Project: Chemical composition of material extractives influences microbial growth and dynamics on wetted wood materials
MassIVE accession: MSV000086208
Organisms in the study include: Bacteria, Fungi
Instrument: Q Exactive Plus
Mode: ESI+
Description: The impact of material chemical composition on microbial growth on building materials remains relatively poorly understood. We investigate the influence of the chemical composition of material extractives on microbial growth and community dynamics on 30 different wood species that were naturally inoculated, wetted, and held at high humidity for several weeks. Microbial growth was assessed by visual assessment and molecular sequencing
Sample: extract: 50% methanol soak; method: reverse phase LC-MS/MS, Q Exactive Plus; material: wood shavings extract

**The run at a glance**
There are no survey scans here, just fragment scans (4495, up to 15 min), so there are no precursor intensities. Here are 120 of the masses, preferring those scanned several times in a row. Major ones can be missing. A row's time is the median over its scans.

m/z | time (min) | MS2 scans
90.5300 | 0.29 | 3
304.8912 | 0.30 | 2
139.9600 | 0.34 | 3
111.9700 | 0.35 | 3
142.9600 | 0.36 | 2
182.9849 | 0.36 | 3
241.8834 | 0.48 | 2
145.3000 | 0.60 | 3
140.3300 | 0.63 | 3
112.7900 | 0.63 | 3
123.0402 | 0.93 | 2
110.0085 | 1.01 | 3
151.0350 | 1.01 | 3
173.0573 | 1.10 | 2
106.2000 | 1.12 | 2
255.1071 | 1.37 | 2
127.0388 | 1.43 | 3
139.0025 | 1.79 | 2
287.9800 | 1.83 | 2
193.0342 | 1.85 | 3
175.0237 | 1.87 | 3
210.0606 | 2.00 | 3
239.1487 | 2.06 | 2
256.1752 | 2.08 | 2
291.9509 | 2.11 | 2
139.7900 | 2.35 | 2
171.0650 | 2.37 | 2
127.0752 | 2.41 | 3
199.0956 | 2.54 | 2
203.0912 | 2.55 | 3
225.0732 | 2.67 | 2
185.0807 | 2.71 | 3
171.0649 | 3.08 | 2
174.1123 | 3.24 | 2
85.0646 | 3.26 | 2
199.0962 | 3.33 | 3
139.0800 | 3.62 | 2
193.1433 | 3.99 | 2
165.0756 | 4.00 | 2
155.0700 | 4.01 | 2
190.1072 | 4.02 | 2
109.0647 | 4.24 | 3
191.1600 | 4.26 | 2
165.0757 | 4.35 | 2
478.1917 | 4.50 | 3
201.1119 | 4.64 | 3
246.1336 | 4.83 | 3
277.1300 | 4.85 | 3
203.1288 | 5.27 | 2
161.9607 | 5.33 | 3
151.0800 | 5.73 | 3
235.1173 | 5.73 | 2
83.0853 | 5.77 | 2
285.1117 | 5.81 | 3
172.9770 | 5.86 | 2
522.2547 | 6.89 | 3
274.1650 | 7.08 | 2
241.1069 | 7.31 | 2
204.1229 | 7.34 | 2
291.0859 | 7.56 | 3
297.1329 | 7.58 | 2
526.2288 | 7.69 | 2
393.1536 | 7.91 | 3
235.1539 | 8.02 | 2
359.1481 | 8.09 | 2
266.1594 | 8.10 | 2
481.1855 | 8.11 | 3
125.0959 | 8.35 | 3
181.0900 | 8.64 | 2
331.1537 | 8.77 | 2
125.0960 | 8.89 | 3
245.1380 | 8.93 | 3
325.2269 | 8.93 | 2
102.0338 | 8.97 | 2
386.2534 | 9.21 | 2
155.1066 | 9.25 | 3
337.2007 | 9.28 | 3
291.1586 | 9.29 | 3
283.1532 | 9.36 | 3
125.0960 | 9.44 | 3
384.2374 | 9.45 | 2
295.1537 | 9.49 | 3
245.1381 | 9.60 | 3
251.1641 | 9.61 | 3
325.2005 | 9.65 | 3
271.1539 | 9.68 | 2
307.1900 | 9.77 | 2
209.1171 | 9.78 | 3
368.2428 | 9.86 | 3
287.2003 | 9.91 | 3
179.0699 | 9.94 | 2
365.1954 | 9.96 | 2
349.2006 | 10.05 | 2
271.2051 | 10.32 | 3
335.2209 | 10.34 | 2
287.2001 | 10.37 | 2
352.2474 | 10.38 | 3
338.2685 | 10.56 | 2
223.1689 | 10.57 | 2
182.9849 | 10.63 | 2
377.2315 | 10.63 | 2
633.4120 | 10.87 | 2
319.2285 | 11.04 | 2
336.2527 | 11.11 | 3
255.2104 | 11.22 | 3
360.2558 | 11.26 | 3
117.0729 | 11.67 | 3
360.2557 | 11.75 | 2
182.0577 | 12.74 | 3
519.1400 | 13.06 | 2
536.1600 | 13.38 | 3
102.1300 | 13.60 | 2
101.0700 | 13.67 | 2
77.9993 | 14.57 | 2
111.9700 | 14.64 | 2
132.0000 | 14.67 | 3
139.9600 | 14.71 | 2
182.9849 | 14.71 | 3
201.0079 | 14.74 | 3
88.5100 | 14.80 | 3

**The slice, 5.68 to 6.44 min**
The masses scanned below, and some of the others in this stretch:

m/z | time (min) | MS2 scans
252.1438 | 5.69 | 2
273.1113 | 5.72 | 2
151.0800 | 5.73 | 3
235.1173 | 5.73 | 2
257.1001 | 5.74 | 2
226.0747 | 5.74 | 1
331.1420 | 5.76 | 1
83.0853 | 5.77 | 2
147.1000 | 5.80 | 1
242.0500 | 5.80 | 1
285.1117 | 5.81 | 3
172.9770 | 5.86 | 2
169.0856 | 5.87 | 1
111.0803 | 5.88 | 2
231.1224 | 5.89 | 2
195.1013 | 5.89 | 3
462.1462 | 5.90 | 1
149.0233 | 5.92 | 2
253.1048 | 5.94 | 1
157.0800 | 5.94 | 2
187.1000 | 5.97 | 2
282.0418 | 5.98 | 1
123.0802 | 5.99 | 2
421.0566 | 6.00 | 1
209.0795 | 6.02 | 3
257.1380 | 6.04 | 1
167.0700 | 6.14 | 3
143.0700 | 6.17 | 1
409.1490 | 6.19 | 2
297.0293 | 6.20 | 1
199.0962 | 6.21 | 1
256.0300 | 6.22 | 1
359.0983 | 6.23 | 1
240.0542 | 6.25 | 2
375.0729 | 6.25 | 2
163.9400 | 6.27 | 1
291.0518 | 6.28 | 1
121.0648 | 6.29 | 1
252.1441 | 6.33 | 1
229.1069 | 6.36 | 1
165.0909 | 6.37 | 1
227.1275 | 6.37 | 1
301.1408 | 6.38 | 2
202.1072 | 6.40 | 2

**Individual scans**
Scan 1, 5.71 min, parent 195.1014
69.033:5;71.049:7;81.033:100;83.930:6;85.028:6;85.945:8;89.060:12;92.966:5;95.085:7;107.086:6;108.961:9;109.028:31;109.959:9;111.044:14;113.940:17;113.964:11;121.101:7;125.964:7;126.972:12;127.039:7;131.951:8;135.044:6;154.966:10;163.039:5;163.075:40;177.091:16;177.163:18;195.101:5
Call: C11H15O3+; most likely C11H14O3 as [M+H]+. No structure assigned.
Peaks:
  69.033 C4H5O+
  71.049 C4H7O+
  81.033 C5H5O+
  85.028 C4H5O2+
  95.085 C7H11+
  107.086 C8H11+ loss of C3H4O3
  109.028 C6H5O2+ loss of C5H10O
  111.044 C6H7O2+ loss of C5H8O
  121.101 C9H13+ loss of C2H2O3
  127.039 C6H7O3+ loss of C5H8
  135.044 C8H7O2+ loss of C3H8O
  163.075 C10H11O2+ loss of CH4O
  177.091 C11H13O2+ loss of H2O
  195.101 C11H15O3+ (precursor)

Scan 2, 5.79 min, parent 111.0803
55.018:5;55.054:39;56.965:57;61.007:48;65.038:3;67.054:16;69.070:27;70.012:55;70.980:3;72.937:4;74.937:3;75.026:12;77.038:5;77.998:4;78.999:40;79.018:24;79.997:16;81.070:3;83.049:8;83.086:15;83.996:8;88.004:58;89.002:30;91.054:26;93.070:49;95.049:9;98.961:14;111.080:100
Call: C7H11O+; most likely C7H10O as [M+H]+. No structure assigned.

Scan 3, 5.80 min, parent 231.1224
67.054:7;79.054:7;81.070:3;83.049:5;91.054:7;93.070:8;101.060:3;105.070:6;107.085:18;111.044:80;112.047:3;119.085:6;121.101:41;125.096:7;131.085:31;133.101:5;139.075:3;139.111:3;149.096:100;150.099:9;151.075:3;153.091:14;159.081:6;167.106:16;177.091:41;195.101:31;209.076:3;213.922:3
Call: C11H19O5+; most likely C11H18O5 as [M+H]+. No structure assigned.
Chance of each structure for C11H18O5 [M+H]+:
  6-oxoundecanedioic acid, O=C(O)CCCCC(=O)CCCCC(=O)O 0.10
  other 0.90
Peaks:
  67.054 C5H7+
  79.054 C6H7+
  83.049 C5H7O+
  91.054 C7H7+
  93.070 C7H9+
  105.070 C8H9+
  107.085 C8H11+
  111.044 C6H7O2+
  119.085 C9H11+
  121.101 C9H13+
  125.096 C8H13O+
  131.085 C10H11+
  133.101 C10H13+
  149.096 C10H13O+
  153.091 C9H13O2+ loss of C2H6O3
  159.081 C11H11O+
  167.106 C10H15O2+ loss of CH2O2 + H2O
  177.091 C11H13O2+ loss of 3 H2O
  195.101 C11H15O3+ loss of 2 H2O

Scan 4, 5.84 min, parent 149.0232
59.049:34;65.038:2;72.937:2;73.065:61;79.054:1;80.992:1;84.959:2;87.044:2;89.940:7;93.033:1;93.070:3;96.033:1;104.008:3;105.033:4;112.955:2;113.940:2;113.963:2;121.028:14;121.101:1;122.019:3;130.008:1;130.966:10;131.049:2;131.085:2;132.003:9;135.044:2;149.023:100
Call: Tentative composition C8H5O3+. This scan alone may not settle the call.

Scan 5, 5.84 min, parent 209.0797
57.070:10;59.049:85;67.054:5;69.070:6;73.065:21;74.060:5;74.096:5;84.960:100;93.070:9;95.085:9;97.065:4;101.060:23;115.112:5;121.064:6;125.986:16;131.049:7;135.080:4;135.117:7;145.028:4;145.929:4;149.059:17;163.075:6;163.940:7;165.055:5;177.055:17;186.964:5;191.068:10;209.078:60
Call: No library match. No formula scored well. Losses from the precursor: CH4O to 177.055, C2H4O2 to 149.059. Small ions: 101.060 C5H9O2+, 95.085 C7H11+, 93.070 C7H9+, 74.096 C4H12N+, 74.060 C3H8NO+, 73.065 C4H9O+, 69.070 C5H9+, 59.049 C3H7O+, 57.070 C4H9+.

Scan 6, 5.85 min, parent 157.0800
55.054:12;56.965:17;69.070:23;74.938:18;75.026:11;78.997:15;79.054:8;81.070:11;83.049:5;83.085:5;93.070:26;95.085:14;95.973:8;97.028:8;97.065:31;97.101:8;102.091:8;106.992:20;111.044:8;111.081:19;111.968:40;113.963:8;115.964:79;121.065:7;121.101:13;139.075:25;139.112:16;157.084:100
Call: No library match. No formula scored well. Small ions: 97.101 C7H13+, 95.085 C7H11+, 93.070 C7H9+, 83.085 C6H11+, 81.070 C6H9+, 79.054 C6H7+, 69.070 C5H9+, 55.054 C4H7+.

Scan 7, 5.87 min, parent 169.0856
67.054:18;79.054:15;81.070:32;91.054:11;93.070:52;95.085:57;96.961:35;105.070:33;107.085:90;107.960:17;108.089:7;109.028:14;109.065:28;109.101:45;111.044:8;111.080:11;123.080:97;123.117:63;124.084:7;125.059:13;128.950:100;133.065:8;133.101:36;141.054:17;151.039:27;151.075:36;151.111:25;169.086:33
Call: C9H13O3+; most likely C9H12O3 as [M+H]+. No structure assigned.
Peaks:
  67.054 C5H7+
  79.054 C6H7+ loss of C3H6O3
  81.070 C6H9+ loss of C3H4O3
  91.054 C7H7+ loss of C2H6O3
  93.070 C7H9+ loss of C2H4O3
  95.085 C7H11+ loss of C2H2O3
  105.070 C8H9+ loss of CH2O2 + H2O
  107.085 C8H11+ loss of CH2O3
  109.028 C6H5O2+ loss of C3H8O
  109.065 C7H9O+ loss of C2H4O2
  111.044 C6H7O2+ loss of C3H6O
  111.080 C7H11O+ loss of C2H2O2
  123.080 C8H11O+ loss of CH2O2
  125.059 C7H9O2+ loss of C2H4O
  133.065 C9H9O+ loss of 2 H2O
  141.054 C7H9O3+ loss of C2H4
  151.075 C9H11O2+ loss of H2O
  169.086 C9H13O3+ (precursor)

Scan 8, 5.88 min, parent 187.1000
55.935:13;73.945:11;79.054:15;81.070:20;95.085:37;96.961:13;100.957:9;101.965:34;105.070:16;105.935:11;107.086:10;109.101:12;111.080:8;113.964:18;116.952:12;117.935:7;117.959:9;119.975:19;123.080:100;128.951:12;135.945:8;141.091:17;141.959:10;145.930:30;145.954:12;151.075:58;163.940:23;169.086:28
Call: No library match. No formula scored well. Small ions: 109.101 C8H13+, 107.086 C8H11+, 95.085 C7H11+, 81.070 C6H9+, 79.054 C6H7+.

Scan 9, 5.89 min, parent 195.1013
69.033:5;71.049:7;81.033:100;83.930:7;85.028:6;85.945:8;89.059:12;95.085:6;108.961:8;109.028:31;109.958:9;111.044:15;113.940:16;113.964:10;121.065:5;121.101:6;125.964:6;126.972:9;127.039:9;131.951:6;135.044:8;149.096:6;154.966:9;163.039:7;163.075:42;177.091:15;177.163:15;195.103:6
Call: C11H15O3+; most likely C11H14O3 as [M+H]+. No structure assigned.
Peaks:
  69.033 C4H5O+
  71.049 C4H7O+
  81.033 C5H5O+
  85.028 C4H5O2+
  95.085 C7H11+
  109.028 C6H5O2+ loss of C5H10O
  111.044 C6H7O2+ loss of C5H8O
  121.065 C8H9O+ loss of C3H6O2
  121.101 C9H13+ loss of C2H2O3
  127.039 C6H7O3+ loss of C5H8
  135.044 C8H7O2+ loss of C3H8O
  149.096 C10H13O+ loss of CH2O2
  163.075 C10H11O2+ loss of CH4O
  177.091 C11H13O2+ loss of H2O
  195.103 C11H15O3+ (precursor)

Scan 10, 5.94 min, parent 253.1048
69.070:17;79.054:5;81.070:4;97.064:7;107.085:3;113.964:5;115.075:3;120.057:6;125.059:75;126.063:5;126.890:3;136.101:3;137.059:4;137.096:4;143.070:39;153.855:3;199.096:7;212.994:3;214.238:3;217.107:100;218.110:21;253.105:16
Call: C11H18NaO5+; most likely C11H18O5 as [M+Na]+. No structure assigned. Another ion of the same compound would help confirm this.
Peaks:
  69.070 C5H9+
  79.054 C6H7+
  97.064 C6H9O+
  125.059 C7H9O2+
  143.070 C7H11O3+
  199.096 C10H15O4+ loss of CH3NaO
  217.107 C10H17O5+ loss of CHNa
  253.105 C11H18NaO5+ (precursor)

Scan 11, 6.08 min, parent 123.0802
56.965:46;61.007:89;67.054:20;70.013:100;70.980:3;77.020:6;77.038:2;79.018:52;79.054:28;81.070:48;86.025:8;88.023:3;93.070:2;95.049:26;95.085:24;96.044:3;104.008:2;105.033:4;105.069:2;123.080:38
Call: C8H11O+; most likely C8H10O as [M+H]+. No structure assigned.
Chance of each structure for C8H10O [M+H]+:
  1-Phenylethanol, CC(O)c1ccccc1 0.05
  2-Methylbenzyl alcohol, Cc1ccccc1CO 0.05
  3-methylbenzyl alcohol, Cc1cccc(CO)c1 0.04
  other 0.86
Peaks:
  67.054 C5H7+ loss of C3H4O
  79.018 C5H3O+ loss of C3H8
  79.054 C6H7+ loss of C2H4O
  81.070 C6H9+ loss of C2H2O
  95.049 C6H7O+ loss of C2H4
  95.085 C7H11+ loss of CO
  123.080 C8H11O+ (precursor)

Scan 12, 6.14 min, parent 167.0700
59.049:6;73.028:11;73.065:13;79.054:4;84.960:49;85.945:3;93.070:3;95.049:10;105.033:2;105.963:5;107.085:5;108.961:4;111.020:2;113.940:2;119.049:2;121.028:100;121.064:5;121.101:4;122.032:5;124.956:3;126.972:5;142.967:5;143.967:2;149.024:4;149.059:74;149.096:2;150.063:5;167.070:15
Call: The ion is C9H11O3+.
Peaks:
  59.049 C3H7O+
  73.028 C3H5O2+ loss of C6H6O
  95.049 C6H7O+ loss of C3H4O2
  121.028 C7H5O2+ loss of C2H6O
  121.064 C8H9O+ loss of CH2O2
  149.059 C9H9O2+ loss of H2O
  167.070 C9H11O3+ (precursor)

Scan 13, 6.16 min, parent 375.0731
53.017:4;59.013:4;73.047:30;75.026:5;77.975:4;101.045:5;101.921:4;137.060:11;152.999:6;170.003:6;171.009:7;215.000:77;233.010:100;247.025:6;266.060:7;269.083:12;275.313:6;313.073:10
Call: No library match. Tentative formulas, best first: C14H16N4NaO5S+ 0.08.

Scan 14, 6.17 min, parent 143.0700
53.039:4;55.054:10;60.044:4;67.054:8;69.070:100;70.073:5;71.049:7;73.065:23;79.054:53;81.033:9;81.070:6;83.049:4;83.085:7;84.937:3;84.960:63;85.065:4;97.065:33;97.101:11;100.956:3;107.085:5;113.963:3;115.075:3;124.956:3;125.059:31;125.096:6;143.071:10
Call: The ion is C7H11O3+.
Peaks:
  55.054 C4H7+ loss of C3H4O3
  67.054 C5H7+ loss of C2H4O3
  69.070 C5H9+ loss of C2H2O3
  71.049 C4H7O+ loss of C3H4O2
  73.065 C4H9O+ loss of C3H2O2
  79.054 C6H7+ loss of CH2O2 + H2O
  81.033 C5H5O+ loss of C2H6O2
  81.070 C6H9+ loss of CH2O3
  85.065 C5H9O+ loss of C2H2O2
  97.065 C6H9O+ loss of CH2O2
  125.059 C7H9O2+ loss of H2O
  143.071 C7H11O3+ (precursor)

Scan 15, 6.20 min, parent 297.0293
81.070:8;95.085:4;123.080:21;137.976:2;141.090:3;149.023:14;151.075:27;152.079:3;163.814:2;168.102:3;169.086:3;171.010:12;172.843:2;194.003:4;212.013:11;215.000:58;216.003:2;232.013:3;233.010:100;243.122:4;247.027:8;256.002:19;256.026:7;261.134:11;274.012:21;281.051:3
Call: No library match. No formula scored well. Small ions: 81.070 C6H9+.

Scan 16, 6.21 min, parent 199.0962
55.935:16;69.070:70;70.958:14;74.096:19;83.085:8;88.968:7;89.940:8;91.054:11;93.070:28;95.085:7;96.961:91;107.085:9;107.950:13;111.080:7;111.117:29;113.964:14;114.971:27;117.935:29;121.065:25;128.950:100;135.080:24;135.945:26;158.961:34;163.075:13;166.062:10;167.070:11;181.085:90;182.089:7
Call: The ion is C10H15O4+. Some main peaks are unassigned, so the spectrum may be mixed.

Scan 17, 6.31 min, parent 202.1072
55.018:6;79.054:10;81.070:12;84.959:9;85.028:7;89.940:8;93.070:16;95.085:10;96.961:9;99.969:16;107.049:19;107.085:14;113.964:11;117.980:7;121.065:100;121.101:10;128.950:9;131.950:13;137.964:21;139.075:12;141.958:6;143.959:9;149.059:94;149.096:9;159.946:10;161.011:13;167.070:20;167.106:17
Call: C9H16NO4+; most likely C9H12O4 as [M+NH4]+. No structure assigned.
Peaks:
  55.018 C3H3O+
  79.054 C6H7+
  81.070 C6H9+
  85.028 C4H5O2+
  93.070 C7H9+
  95.085 C7H11+
  107.049 C7H7O+
  107.085 C8H11+ loss of CH5NO4
  121.065 C8H9O+
  139.075 C8H11O2+ loss of CH5NO2
  149.059 C9H9O2+ loss of 2 H2O + NH3
  167.070 C9H11O3+ loss of H2O + NH3

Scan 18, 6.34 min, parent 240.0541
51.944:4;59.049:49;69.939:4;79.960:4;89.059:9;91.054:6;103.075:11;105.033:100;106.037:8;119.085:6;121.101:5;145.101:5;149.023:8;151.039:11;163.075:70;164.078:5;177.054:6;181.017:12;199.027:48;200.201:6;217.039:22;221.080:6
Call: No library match. No formula scored well. Small ions: 103.075 C5H11O2+, 91.054 C7H7+, 89.059 C4H9O2+, 59.049 C3H7O+.

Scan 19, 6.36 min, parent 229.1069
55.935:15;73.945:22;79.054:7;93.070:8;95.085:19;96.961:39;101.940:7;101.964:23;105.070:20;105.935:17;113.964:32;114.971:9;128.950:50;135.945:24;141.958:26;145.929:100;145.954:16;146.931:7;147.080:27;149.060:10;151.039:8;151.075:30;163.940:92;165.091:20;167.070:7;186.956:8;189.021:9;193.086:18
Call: C11H17O5+; most likely C11H16O5 as [M+H]+. No structure assigned. Some main peaks are unassigned, so the spectrum may be mixed.

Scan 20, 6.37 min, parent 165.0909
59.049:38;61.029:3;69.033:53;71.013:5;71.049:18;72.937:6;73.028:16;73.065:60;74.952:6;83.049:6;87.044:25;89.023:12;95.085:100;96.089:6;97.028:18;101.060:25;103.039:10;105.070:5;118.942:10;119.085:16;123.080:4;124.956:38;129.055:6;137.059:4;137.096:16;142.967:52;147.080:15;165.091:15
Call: The ion is C10H13O2+.
Peaks:
  59.049 C3H7O+
  69.033 C4H5O+ loss of C6H8O
  71.013 C3H3O2+ loss of C7H10
  71.049 C4H7O+ loss of C6H6O
  73.028 C3H5O2+ loss of C7H8
  73.065 C4H9O+ loss of C6H4O
  83.049 C5H7O+ loss of C5H6O
  87.044 C4H7O2+ loss of C6H6
  95.085 C7H11+ loss of C3H2O2
  97.028 C5H5O2+ loss of C5H8
  101.060 C5H9O2+ loss of C5H4
  105.070 C8H9+ loss of C2H4O2
  119.085 C9H11+ loss of CH2O2
  123.080 C8H11O+ loss of C2H2O
  137.059 C8H9O2+ loss of C2H4
  137.096 C9H13O+ loss of CO
  147.080 C10H11O+ loss of H2O
  165.091 C10H13O2+ (precursor)

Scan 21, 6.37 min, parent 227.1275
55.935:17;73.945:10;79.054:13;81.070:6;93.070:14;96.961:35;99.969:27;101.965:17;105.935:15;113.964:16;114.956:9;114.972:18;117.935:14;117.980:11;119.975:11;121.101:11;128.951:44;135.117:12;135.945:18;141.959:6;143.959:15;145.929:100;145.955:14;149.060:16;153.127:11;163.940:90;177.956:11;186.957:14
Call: Likely inorganic or metal-containing ion.

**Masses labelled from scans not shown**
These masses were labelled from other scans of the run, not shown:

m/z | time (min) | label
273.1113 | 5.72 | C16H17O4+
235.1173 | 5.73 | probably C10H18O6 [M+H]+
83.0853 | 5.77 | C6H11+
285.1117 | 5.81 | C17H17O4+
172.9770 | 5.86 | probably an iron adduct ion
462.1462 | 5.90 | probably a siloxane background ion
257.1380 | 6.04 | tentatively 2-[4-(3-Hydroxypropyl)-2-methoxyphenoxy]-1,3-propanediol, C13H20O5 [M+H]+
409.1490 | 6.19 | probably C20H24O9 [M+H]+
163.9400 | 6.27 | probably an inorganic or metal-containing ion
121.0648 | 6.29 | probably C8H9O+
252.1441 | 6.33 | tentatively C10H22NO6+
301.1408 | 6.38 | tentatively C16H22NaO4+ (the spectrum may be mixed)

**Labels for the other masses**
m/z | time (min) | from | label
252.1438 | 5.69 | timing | probably [M+NH4]+ of the molecule that gives 235.1173 (C10H18O6)
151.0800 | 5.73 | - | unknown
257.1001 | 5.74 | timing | probably [M+Na]+ of the molecule that gives 235.1173 (C10H18O6)
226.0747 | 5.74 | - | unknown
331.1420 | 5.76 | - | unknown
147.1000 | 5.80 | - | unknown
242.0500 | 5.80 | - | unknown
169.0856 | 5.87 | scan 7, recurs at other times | probably C9H12O3 [M+H]+ (perhaps background, or a peak's tail)
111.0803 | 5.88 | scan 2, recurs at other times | probably C7H10O [M+H]+ (perhaps background, or a peak's tail)
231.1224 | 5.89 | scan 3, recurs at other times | probably C11H18O5 [M+H]+ (perhaps background, or a peak's tail)
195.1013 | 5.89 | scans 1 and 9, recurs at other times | probably C11H14O3 [M+H]+ (perhaps background, or a peak's tail)
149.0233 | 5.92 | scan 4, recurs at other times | tentatively C8H5O3+ (perhaps background, or a peak's tail)
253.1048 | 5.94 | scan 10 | probably C11H18O5 [M+Na]+
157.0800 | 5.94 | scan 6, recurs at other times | unknown (perhaps background, or a peak's tail)
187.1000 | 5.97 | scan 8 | unknown
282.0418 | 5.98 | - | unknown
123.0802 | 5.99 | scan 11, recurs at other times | probably C8H10O [M+H]+ (perhaps background, or a peak's tail)
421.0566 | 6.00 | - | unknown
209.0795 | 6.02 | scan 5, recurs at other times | unknown (perhaps background, or a peak's tail)
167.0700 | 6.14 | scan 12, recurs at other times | C9H11O3+ (perhaps background, or a peak's tail)
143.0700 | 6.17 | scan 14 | C7H11O3+
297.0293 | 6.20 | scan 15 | unknown
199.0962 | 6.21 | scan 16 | probably C10H15O4+ (the spectrum may be mixed)
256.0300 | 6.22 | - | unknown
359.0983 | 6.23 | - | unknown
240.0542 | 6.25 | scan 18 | unknown
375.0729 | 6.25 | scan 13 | unknown
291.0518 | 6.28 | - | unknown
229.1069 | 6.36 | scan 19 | probably C11H16O5 [M+H]+ (the spectrum may be mixed)
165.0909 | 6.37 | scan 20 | C10H13O2+
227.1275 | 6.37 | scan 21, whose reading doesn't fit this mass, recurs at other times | unknown (perhaps background, or a peak's tail)
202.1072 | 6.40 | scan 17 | probably C9H12O4 [M+NH4]+

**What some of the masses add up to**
- At 5.73 min, 3 masses probably come from one molecule, C10H18O6: 235.1173 [M+H]+, 257.1001 [M+Na]+ and 252.1438 [M+NH4]+.